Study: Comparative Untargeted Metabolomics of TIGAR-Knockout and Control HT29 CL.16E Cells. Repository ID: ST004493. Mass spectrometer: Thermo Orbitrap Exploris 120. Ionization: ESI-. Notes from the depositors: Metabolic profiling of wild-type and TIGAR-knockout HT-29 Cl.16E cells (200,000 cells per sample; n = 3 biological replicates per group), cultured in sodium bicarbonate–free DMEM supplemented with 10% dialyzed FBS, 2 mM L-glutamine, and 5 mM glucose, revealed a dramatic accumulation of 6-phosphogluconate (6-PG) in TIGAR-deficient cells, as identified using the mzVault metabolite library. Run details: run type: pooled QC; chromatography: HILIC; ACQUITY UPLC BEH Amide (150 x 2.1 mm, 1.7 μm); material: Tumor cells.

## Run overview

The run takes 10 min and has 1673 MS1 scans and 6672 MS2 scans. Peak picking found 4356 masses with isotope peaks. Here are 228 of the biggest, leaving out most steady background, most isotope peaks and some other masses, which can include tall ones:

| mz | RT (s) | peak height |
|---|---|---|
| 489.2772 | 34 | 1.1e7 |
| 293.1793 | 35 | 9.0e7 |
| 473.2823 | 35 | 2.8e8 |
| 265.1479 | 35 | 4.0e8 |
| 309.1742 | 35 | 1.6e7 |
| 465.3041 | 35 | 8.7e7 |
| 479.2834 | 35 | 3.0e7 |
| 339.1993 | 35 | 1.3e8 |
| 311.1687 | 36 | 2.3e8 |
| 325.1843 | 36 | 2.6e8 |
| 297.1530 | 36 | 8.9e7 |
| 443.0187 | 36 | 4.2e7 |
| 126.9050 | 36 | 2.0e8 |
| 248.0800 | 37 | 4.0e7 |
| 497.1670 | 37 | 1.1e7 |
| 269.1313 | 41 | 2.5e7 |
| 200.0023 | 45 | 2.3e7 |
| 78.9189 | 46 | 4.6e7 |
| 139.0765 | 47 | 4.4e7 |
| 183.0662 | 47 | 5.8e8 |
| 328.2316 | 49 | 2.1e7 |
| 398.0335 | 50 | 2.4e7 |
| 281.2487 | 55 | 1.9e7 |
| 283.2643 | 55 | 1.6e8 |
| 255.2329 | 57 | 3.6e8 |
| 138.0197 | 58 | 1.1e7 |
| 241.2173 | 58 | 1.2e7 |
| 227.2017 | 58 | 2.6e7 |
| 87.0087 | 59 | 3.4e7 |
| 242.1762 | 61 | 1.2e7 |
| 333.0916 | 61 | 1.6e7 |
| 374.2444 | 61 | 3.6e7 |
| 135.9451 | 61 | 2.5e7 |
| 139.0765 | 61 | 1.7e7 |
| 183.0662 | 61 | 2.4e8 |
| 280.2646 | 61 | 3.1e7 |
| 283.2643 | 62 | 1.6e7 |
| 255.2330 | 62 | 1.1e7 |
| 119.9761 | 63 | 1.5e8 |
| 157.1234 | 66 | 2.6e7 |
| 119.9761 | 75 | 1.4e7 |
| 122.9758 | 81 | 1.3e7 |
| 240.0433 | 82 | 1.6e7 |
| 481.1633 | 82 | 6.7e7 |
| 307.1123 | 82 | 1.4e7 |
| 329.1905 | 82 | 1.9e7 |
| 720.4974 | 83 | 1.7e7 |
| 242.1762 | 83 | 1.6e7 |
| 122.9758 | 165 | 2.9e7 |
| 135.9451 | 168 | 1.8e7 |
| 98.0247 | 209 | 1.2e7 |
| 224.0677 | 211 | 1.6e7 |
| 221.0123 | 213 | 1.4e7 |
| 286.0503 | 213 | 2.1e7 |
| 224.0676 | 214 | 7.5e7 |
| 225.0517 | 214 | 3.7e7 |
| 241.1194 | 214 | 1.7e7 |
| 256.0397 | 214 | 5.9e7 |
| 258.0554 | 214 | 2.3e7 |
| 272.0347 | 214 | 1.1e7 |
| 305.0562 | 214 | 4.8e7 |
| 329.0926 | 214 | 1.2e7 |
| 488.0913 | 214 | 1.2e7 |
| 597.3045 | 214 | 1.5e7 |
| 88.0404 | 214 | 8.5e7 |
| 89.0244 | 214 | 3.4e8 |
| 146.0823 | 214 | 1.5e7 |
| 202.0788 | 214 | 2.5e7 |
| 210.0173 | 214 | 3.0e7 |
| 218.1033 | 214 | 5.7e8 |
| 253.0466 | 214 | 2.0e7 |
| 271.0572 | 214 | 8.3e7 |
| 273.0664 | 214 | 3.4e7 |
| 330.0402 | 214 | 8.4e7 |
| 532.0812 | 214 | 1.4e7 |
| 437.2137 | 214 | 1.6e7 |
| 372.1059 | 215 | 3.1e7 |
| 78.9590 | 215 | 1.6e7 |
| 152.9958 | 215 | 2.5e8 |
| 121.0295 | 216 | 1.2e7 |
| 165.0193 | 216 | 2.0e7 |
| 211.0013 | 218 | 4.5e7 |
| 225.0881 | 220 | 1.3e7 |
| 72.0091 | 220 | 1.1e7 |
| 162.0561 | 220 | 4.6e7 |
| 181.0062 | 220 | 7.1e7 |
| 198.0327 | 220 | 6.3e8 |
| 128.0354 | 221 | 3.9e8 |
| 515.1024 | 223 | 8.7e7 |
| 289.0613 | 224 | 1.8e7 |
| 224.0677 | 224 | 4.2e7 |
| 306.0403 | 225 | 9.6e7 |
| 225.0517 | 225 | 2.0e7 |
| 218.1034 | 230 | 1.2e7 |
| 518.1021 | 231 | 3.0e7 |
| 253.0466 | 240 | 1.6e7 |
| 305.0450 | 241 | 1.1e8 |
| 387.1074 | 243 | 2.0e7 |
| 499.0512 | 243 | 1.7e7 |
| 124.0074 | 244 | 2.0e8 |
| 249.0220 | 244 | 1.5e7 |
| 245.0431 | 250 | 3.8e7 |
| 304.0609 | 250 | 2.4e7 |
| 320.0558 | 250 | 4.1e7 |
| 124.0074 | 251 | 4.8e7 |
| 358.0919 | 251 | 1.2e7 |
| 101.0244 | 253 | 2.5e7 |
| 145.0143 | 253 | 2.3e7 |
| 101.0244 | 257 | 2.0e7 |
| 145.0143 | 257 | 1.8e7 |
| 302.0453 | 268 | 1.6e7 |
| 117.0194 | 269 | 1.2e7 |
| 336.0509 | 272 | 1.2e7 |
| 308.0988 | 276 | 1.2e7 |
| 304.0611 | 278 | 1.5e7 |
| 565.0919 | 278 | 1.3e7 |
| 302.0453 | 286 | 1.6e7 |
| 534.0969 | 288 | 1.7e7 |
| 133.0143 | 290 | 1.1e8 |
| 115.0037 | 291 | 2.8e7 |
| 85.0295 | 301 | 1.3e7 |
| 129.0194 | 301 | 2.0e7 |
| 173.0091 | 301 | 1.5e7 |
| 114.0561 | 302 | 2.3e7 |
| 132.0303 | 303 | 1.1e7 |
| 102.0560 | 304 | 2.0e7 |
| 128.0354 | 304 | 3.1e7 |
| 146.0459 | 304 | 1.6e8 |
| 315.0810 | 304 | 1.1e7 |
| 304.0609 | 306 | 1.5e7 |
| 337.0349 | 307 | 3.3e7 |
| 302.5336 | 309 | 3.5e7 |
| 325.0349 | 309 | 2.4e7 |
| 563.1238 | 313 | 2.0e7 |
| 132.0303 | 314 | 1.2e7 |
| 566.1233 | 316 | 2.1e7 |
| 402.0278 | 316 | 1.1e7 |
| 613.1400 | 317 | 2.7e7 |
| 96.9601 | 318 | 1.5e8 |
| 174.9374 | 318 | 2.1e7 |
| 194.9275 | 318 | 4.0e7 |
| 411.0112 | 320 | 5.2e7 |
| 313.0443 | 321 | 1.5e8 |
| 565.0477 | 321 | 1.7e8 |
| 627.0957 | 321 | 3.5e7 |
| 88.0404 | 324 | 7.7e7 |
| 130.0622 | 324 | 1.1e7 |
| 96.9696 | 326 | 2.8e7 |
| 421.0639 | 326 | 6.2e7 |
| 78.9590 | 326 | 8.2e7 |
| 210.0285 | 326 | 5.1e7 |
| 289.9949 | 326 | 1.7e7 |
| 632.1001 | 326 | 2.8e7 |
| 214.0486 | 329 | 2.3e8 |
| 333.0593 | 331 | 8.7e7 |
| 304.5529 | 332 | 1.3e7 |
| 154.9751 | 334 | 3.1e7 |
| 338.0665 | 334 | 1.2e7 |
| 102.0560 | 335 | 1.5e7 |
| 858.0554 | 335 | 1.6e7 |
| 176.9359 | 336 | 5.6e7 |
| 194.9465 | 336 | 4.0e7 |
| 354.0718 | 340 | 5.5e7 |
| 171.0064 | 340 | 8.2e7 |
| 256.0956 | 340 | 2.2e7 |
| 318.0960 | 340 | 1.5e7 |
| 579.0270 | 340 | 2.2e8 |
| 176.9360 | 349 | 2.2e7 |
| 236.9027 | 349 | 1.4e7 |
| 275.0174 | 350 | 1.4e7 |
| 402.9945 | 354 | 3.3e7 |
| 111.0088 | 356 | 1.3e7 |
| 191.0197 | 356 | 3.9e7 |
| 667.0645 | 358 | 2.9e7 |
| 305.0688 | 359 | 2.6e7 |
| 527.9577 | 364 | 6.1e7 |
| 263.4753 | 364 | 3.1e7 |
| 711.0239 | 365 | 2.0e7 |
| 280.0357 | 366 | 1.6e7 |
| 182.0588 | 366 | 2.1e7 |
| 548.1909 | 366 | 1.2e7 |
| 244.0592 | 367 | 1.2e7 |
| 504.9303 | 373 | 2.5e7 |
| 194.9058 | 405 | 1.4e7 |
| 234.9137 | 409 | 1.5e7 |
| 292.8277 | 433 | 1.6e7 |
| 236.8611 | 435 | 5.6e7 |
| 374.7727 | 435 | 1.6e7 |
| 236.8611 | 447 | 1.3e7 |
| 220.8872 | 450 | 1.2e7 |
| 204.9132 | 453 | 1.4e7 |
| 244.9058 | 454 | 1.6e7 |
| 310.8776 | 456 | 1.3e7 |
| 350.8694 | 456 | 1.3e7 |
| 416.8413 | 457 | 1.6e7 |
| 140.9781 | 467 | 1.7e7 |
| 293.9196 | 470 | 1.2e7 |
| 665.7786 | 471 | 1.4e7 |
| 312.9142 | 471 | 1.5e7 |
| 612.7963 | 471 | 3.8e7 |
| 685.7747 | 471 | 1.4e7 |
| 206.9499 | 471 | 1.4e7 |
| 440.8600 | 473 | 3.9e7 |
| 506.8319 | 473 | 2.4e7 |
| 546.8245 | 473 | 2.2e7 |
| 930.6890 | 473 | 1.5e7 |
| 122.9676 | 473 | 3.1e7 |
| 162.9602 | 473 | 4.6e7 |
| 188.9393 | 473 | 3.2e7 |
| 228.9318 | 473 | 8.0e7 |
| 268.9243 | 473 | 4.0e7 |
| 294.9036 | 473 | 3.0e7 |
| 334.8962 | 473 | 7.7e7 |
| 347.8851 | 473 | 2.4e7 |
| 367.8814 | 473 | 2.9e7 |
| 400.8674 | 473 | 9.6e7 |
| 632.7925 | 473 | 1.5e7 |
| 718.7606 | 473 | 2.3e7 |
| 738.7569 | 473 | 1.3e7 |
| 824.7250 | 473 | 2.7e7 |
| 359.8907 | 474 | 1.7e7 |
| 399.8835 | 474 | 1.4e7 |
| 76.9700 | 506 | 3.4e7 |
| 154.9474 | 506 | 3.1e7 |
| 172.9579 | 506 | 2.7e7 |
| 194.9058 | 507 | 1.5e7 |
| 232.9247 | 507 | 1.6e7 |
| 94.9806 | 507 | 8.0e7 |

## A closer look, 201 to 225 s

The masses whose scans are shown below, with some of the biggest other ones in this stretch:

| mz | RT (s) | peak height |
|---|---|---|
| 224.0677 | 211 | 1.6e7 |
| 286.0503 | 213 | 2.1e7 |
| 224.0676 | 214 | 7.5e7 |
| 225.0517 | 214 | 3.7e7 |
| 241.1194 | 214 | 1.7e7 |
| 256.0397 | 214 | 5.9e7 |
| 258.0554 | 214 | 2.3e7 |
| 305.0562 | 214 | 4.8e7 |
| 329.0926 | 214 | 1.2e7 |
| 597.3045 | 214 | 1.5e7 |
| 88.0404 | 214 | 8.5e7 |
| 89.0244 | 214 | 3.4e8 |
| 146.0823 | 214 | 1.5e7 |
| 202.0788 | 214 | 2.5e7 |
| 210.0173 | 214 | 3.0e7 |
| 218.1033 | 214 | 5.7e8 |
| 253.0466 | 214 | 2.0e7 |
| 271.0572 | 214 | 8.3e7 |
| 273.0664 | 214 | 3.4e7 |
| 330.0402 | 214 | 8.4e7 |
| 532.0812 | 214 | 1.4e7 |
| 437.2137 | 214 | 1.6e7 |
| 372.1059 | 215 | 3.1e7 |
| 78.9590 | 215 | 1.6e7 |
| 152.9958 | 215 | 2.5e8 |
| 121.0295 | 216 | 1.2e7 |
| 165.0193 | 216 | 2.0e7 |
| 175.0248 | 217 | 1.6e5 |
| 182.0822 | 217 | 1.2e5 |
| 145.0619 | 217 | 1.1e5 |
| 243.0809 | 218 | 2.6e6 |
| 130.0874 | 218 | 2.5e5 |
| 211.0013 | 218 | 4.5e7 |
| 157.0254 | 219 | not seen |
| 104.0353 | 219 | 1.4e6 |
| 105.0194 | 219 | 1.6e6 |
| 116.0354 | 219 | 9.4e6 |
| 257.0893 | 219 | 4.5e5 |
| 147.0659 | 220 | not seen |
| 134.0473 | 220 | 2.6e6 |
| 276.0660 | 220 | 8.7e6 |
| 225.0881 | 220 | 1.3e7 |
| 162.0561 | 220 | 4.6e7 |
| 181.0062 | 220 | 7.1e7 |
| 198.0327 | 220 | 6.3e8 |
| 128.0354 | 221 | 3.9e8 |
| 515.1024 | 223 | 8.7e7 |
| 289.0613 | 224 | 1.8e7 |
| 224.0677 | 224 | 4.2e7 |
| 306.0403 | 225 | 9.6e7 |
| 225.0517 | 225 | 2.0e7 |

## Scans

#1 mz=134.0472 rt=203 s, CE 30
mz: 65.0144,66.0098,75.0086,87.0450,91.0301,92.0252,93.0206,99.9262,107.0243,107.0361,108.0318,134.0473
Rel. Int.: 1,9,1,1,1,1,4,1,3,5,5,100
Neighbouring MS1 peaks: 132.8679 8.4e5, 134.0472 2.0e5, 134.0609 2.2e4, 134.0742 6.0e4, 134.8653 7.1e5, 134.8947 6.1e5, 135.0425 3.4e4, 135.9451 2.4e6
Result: Ion formula C5H4N5-; adduct and structure open. (p = 1.00).
Peak formulas, by exact mass: 134.0473 precursor; 107.0361 C4H3N4- loss of HCN; 92.0252 C4H2N3- loss of CH2N2; 65.0144 C3HN2- loss of C2H3N3

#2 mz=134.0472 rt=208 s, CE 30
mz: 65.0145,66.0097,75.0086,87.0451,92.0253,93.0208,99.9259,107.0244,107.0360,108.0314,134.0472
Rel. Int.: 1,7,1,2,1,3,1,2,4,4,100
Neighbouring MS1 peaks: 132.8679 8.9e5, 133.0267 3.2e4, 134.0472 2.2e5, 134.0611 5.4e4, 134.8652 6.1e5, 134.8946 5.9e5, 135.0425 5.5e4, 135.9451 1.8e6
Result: Ion formula C5H4N5-; adduct and structure open. (p = 1.00).
Peak formulas, by exact mass: 134.0472 precursor; 107.0360 C4H3N4- loss of HCN; 92.0253 C4H2N3- loss of CH2N2; 65.0145 C3HN2- loss of C2H3N3

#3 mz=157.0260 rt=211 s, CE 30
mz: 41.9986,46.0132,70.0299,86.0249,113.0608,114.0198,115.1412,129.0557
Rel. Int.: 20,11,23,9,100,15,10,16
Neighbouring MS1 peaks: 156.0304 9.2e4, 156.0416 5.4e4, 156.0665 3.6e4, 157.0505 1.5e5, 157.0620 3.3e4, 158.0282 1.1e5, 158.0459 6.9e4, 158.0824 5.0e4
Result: Ion formula C5H5N2O4-; adduct and structure open. Some main peaks are unassigned, so the spectrum may be mixed.

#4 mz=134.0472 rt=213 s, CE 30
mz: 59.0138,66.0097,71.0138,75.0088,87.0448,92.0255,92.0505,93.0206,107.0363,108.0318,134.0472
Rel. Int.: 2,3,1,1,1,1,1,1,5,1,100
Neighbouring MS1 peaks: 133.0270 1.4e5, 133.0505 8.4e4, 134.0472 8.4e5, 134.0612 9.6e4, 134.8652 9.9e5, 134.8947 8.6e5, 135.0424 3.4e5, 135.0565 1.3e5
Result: Ion formula C5H4N5-; adduct and structure open. (p = 1.00).
Peak formulas, by exact mass: 134.0472 precursor; 107.0363 C4H3N4- loss of HCN; 92.0255 C4H2N3- loss of CH2N2

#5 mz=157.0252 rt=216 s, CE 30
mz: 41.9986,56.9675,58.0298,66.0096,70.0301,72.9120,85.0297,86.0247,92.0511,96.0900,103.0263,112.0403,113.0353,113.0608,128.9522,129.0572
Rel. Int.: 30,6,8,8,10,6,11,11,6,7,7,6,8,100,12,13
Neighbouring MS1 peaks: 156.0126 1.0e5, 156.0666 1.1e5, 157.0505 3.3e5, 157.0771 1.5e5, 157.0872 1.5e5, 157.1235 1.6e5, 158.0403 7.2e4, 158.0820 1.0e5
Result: Ion formula C5H5N2O4-; adduct and structure open.

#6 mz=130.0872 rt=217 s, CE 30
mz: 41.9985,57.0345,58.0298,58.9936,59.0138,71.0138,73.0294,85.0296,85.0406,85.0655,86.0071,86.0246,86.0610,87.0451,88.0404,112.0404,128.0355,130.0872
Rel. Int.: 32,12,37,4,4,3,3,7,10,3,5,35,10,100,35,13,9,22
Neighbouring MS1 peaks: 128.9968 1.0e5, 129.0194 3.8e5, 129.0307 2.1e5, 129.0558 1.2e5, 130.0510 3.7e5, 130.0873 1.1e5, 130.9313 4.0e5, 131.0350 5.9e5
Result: Ion formula C6H12NO2-; adduct and structure open. (p = 1.00).
Peak formulas, by exact mass: 130.0872 precursor; 88.0404 C3H6NO2- loss of C3H6; 87.0451 C4H7O2- loss of C2H5N; 86.0610 C4H8NO- loss of C2H4O; 86.0246 C3H4NO2- loss of C3H8; 85.0296 C4H5O2- loss of C2H7N; 59.0138 C2H3O2- loss of C4H9N; 58.0298 C2H4NO- loss of C4H8O; 57.0345 C3H5O- loss of C3H7NO; 41.9985 CNO- loss of C5H12O

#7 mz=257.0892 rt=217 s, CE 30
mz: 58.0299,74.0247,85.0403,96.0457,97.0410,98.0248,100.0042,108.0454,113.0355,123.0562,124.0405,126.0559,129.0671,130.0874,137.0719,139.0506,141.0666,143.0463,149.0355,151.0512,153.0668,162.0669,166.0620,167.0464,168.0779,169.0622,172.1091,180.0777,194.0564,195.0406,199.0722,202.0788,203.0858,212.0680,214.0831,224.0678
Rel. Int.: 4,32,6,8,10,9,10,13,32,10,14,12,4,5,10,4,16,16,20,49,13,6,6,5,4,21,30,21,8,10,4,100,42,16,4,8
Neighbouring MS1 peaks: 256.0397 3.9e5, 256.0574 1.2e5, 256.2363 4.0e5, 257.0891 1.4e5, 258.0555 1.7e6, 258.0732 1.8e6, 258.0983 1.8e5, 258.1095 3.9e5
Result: C9H13N4O5-; most likely C9H14N4O5 as [M-H]-. No structure assigned. (p = 0.88) Class: Carboxylic acids and derivatives. The spectrum may be mixed.
Peak formulas, by exact mass: 214.0831 C8H12N3O4- loss of HNCO; 212.0680 C8H10N3O4- loss of CH3NO; 199.0722 C8H11N2O4- loss of CH2N2O; 195.0406 C8H7N2O4- loss of CH6N2O; 194.0564 C8H8N3O3- loss of CH5NO2; 180.0777 C8H10N3O2- loss of CH3NO3; 169.0622 C7H9N2O3- loss of C2H4N2O2; 167.0464 C7H7N2O3- loss of C2H6N2O2; 166.0620 C7H8N3O2- loss of C2H5NO3; 162.0669 C8H8N3O- loss of CH5NO4; 153.0668 C7H9N2O2-; 151.0512 C7H7N2O2-; 149.0355 C7H5N2O2-; 143.0463 C5H7N2O3-; 141.0666 C6H9N2O2-; 139.0506 C6H7N2O2-; 137.0719 C7H9N2O-; 130.0874 C6H12NO2-; 129.0671 C5H9N2O2-; 126.0559 C6H8NO2-; 124.0405 C6H6NO2-; 123.0562 C6H7N2O-; 113.0355 C4H5N2O2-; 108.0454 C6H6NO-; 100.0042 C3H2NO3-; 98.0248 C4H4NO2-; 97.0410 C4H5N2O-; 96.0457 C5H6NO-; 85.0403 C3H5N2O-; 74.0247 C2H4NO2-

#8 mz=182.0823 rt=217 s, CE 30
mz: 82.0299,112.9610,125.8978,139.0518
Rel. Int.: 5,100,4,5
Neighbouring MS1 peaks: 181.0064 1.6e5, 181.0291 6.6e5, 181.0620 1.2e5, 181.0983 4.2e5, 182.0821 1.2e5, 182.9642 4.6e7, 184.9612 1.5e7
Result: Best ion formula, uncertain: C9H12NO3-. Some main peaks are unassigned, so the spectrum may be mixed.

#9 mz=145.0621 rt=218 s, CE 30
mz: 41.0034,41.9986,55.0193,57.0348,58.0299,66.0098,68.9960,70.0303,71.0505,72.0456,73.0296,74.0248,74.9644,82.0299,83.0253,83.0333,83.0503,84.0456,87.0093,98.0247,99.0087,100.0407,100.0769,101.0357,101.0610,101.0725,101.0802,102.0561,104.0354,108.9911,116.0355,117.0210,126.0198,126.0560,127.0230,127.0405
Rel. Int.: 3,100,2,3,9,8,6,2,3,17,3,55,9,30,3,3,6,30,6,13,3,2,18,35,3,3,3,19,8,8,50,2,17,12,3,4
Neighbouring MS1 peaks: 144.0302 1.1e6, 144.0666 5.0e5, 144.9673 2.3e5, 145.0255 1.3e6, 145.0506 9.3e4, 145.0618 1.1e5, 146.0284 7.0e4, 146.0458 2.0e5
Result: C5H9N2O3-; most likely C5H10N2O3 as [M-H]-. No structure assigned. (p = 0.98).
Peak formulas, by exact mass: 116.0355 C4H6NO3- loss of CH3N; 104.0354 C3H6NO3- loss of C2H3N; 102.0561 C4H8NO2- loss of HNCO; 101.0357 C3H5N2O2- loss of C2H4O; 98.0247 C4H4NO2- loss of CH5NO; 87.0093 C3H3O3- loss of C2H6N2; 84.0456 C4H6NO- loss of CH3NO2; 82.0299 C4H4NO- loss of CH5NO2; 74.0248 C2H4NO2- loss of C3H5NO; 72.0456 C3H6NO- loss of C2H3NO2; 58.0299 C2H4NO- loss of C3H5NO2; 41.9986 CNO-
Structure candidates for C5H10N2O3 [M-H]-, most likely first: 7% beta-Ala-Gly, NCCC(=O)NCC(=O)O; 6% Glutamine, NC(=O)CCC(N)C(=O)O; 3% 2-acetamido-3-aminopropanoic acid, CC(=O)NC(CN)C(=O)O; 84% something else

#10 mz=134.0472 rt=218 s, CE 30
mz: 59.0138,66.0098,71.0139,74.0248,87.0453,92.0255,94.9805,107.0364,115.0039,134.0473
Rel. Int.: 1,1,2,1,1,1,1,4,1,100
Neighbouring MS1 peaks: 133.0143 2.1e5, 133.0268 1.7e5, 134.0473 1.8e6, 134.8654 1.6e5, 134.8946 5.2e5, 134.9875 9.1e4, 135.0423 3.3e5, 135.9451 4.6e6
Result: Ion formula C5H4N5-; adduct and structure open.

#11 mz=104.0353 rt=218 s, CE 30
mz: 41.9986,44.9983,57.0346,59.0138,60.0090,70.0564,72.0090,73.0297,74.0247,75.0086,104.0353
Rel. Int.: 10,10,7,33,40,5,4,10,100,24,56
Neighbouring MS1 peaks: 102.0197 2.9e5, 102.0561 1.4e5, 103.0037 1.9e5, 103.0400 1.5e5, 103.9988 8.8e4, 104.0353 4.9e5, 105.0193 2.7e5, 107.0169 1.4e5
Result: C3H6NO3-; most likely C3H7NO3 as [M-H]-. No structure assigned. (p = 0.96).
Peak formulas, by exact mass: 104.0353 precursor; 75.0086 C2H3O3- loss of CH3N; 74.0247 C2H4NO2- loss of CH2O; 72.0090 C2H2NO2- loss of CH4O; 60.0090 CH2NO2- loss of C2H4O; 59.0138 C2H3O2- loss of CH3NO; 44.9983 CHO2- loss of C2H5NO; 41.9986 CNO- loss of C2H6O2
Structure candidates for C3H7NO3 [M-H]-, most likely first: 15% 2-nitro-1-propanol, CC(CO)[N+](=O)[O-]; 10% SERINE, NC(CO)C(=O)O; 3% 3-Nitropropanol, O=[N+]([O-])CCCO; 3% N,N-bis(hydroxymethyl)formamide, O=CN(CO)CO; 69% something else

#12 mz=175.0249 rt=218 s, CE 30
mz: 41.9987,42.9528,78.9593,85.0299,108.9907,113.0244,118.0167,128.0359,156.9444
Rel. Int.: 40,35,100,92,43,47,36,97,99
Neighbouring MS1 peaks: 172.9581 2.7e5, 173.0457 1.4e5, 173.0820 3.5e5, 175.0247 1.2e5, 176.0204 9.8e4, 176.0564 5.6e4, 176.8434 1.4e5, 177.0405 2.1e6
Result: Best ion formula, uncertain: C6H7O6-. Some main peaks are unassigned, so the spectrum may be mixed.

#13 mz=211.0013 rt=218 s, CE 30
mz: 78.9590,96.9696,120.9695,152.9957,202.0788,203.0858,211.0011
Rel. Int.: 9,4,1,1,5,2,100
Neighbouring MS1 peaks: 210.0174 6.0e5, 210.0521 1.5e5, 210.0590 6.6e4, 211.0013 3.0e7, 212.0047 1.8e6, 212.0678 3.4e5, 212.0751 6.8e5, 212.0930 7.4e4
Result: C5H8O7P-; most likely C5H9O7P as [M-H]-. No structure assigned. (p = 0.82).
Peak formulas, by exact mass: 211.0011 precursor; 152.9957 C3H6O5P- loss of C2H2O2; 120.9695 C2H2O4P- loss of C3H6O3; 96.9696 H2O4P-; 78.9590 O3P-
Structure candidates for C5H9O7P [M-H]-, most likely first: 26% O=P1(O)OC2OCC(O)C(O)C2O1; 17% O=P1(O)OC2OC(CO)C(O)C2O1; 7% O=P1(O)OCC2OC(O1)C(O)C2O; 50% something else

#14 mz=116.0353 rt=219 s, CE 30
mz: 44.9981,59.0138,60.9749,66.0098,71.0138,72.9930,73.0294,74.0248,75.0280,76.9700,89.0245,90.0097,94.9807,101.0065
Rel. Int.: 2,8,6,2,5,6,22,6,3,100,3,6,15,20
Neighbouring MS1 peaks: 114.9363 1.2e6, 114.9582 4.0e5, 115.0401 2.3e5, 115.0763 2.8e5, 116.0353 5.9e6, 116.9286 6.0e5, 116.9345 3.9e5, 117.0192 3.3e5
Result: C4H6NO3-; most likely C4H7NO3 as [M-H]-. No structure assigned. Some main peaks are unassigned, so the spectrum may be mixed.

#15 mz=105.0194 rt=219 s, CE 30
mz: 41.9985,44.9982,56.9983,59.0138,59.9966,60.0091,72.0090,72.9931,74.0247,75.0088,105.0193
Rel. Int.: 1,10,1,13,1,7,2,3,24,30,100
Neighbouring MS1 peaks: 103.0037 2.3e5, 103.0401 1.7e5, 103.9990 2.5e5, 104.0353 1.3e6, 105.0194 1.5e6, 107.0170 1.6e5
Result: Ion formula C3H5O4-; adduct and structure open. (p = 1.00). Class: Organooxygen compounds.
Peak formulas, by exact mass: 105.0193 precursor; 75.0088 C2H3O3- loss of CH2O; 72.9931 C2HO3- loss of CH4O; 59.0138 C2H3O2- loss of CH2O2; 56.9983 C2HO2- loss of CH4O2; 44.9982 CHO2- loss of C2H4O2

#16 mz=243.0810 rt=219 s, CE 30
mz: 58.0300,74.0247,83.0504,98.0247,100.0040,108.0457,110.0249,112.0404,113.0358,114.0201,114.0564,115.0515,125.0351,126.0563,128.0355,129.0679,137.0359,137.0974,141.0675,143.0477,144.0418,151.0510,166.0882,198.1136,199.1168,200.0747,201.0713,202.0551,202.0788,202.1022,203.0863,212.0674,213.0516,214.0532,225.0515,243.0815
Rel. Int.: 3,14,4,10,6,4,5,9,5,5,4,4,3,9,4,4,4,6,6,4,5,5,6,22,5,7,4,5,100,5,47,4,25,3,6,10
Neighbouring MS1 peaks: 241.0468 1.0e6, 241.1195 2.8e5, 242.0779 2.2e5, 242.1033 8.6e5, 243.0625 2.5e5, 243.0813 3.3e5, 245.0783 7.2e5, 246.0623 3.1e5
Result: Small ions: 151.0510 C7H7N2O2-, 137.0974 C9H13O-, 126.0563 C6H8NO2-, 112.0404 C5H6NO2-, 100.0040 C3H2NO3-, 98.0247 C4H4NO2-, 74.0247 C2H4NO2-. Formula: undetermined. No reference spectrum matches.

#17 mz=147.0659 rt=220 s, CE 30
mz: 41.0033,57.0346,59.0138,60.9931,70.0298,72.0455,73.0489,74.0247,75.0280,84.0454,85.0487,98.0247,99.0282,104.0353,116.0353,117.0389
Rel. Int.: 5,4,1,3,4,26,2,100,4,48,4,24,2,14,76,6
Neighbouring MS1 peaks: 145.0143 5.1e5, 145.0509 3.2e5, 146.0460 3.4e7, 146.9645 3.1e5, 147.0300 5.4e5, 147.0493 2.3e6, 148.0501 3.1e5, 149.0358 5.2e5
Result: Best ion formula, uncertain: C6H11O4-. Another ion of the same compound would help confirm this. Some main peaks are unassigned, so the spectrum may be mixed.

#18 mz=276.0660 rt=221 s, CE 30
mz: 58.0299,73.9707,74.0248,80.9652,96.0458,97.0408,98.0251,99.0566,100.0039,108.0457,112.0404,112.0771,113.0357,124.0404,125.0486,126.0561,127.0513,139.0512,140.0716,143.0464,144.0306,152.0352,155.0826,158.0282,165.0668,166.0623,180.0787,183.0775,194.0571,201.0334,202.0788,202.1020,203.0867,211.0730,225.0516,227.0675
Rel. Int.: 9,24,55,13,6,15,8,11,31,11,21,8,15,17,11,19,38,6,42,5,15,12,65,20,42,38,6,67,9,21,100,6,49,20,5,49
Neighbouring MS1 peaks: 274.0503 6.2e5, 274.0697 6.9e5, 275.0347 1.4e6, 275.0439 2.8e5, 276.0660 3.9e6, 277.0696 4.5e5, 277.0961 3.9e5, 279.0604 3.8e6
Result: C9H14N3O5S-; most likely C9H15N3O5S as [M-H]-. No structure assigned. (p = 0.97). Class: Carboxylic acids and derivatives.
Peak formulas, by exact mass: 227.0675 C9H11N2O5- loss of H3NS; 225.0516 C9H9N2O5-; 211.0730 C9H11N2O4- loss of H3NOS; 201.0334 C7H9N2O3S- loss of C2H5NO2; 194.0571 C8H8N3O3-; 183.0775 C8H11N2O3- loss of CH3NO2S; 180.0787 C8H10N3O2- loss of CH4O3S; 166.0623 C7H8N3O2-; 165.0668 C8H9N2O2-; 158.0282 C6H8NO2S-; 155.0826 C7H11N2O2-; 152.0352 C7H6NO3-; 144.0306 C5H6NO4-; 143.0464 C5H7N2O3-; 140.0716 C7H10NO2-; 139.0512 C6H7N2O2-; 127.0513 C5H7N2O2-; 126.0561 C6H8NO2-; 125.0486 C6H7NO2-•; 124.0404 C6H6NO2-; 113.0357 C4H5N2O2-; 112.0771 C6H10NO-; 112.0404 C5H6NO2-; 108.0457 C6H6NO-; 100.0039 C3H2NO3-; 99.0566 C4H7N2O-; 98.0251 C4H4NO2-; 97.0408 C4H5N2O-; 96.0458 C5H6NO-; 80.9652 HO3S-; 74.0248 C2H4NO2-; 73.9707 CNOS-; 58.0299 C2H4NO-

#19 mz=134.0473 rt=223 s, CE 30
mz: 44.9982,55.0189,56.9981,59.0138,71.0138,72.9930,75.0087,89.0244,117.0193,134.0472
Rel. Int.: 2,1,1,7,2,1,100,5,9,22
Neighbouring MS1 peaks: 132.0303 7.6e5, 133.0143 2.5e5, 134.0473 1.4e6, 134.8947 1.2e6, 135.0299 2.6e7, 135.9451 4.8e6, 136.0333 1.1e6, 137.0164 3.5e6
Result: Ion formula C5H4N5-; adduct and structure open. A better scan would help confirm this. Some main peaks are unassigned, so the spectrum may be mixed.

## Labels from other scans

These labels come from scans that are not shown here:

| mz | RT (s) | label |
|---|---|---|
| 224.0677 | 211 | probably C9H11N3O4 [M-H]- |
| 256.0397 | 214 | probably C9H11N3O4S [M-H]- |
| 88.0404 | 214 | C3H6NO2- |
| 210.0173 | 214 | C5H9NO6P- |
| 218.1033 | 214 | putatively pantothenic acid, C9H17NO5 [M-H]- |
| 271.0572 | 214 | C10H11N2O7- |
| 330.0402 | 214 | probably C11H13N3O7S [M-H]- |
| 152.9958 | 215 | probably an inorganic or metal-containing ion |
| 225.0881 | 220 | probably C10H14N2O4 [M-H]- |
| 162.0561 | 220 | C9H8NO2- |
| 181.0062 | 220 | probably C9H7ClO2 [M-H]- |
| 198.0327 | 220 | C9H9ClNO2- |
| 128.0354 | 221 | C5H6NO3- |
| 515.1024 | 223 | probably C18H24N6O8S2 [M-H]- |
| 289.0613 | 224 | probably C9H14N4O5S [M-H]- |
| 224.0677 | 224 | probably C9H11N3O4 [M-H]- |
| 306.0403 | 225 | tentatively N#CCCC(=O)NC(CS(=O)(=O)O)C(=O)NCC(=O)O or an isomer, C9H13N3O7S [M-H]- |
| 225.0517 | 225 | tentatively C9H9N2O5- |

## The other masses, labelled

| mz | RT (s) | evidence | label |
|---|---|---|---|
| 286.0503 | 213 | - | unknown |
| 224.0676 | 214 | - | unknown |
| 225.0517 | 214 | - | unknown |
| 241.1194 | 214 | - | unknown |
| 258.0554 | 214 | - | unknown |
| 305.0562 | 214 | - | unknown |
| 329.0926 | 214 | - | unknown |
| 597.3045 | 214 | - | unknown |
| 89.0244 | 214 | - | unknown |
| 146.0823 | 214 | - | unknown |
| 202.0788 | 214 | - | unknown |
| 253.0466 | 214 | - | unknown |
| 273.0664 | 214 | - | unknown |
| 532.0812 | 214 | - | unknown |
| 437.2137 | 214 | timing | probably [2M-H]- of the molecule that gives 218.1033 (putatively pantothenic acid) |
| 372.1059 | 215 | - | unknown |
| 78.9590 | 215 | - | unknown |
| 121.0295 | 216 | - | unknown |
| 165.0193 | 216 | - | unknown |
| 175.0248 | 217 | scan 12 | tentatively C6H7O6- (the spectrum may be mixed) |
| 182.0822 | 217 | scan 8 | tentatively C9H12NO3- (the spectrum may be mixed) |
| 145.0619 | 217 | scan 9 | probably C5H10N2O3 [M-H]- |
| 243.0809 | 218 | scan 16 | unknown |
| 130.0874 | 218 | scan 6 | C6H12NO2- |
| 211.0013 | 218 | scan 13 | probably C5H9O7P [M-H]- |
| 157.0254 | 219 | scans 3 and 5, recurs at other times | probably C5H5N2O4- (the spectrum may be mixed) (not in the survey scan, so doubtful) (perhaps background, or a peak's tail) |
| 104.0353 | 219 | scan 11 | probably C3H7NO3 [M-H]- |
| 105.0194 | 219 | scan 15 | C3H5O4- |
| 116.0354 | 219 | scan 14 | probably C4H7NO3 [M-H]- (the spectrum may be mixed) |
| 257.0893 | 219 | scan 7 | probably C9H14N4O5 [M-H]- (the spectrum may be mixed) |
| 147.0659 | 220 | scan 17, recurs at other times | tentatively C6H11O4- (the spectrum may be mixed) (not in the survey scan, so doubtful) (perhaps background, or a peak's tail) |
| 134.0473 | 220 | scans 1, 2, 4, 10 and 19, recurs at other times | C5H4N5- (perhaps background, or a peak's tail) |
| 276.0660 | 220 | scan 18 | probably C9H15N3O5S [M-H]- |

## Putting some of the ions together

- At 214 s, 2 masses probably come from one molecule, putatively pantothenic acid (C9H17NO5): 218.1033 [M-H]- and 437.2137 [2M-H]-.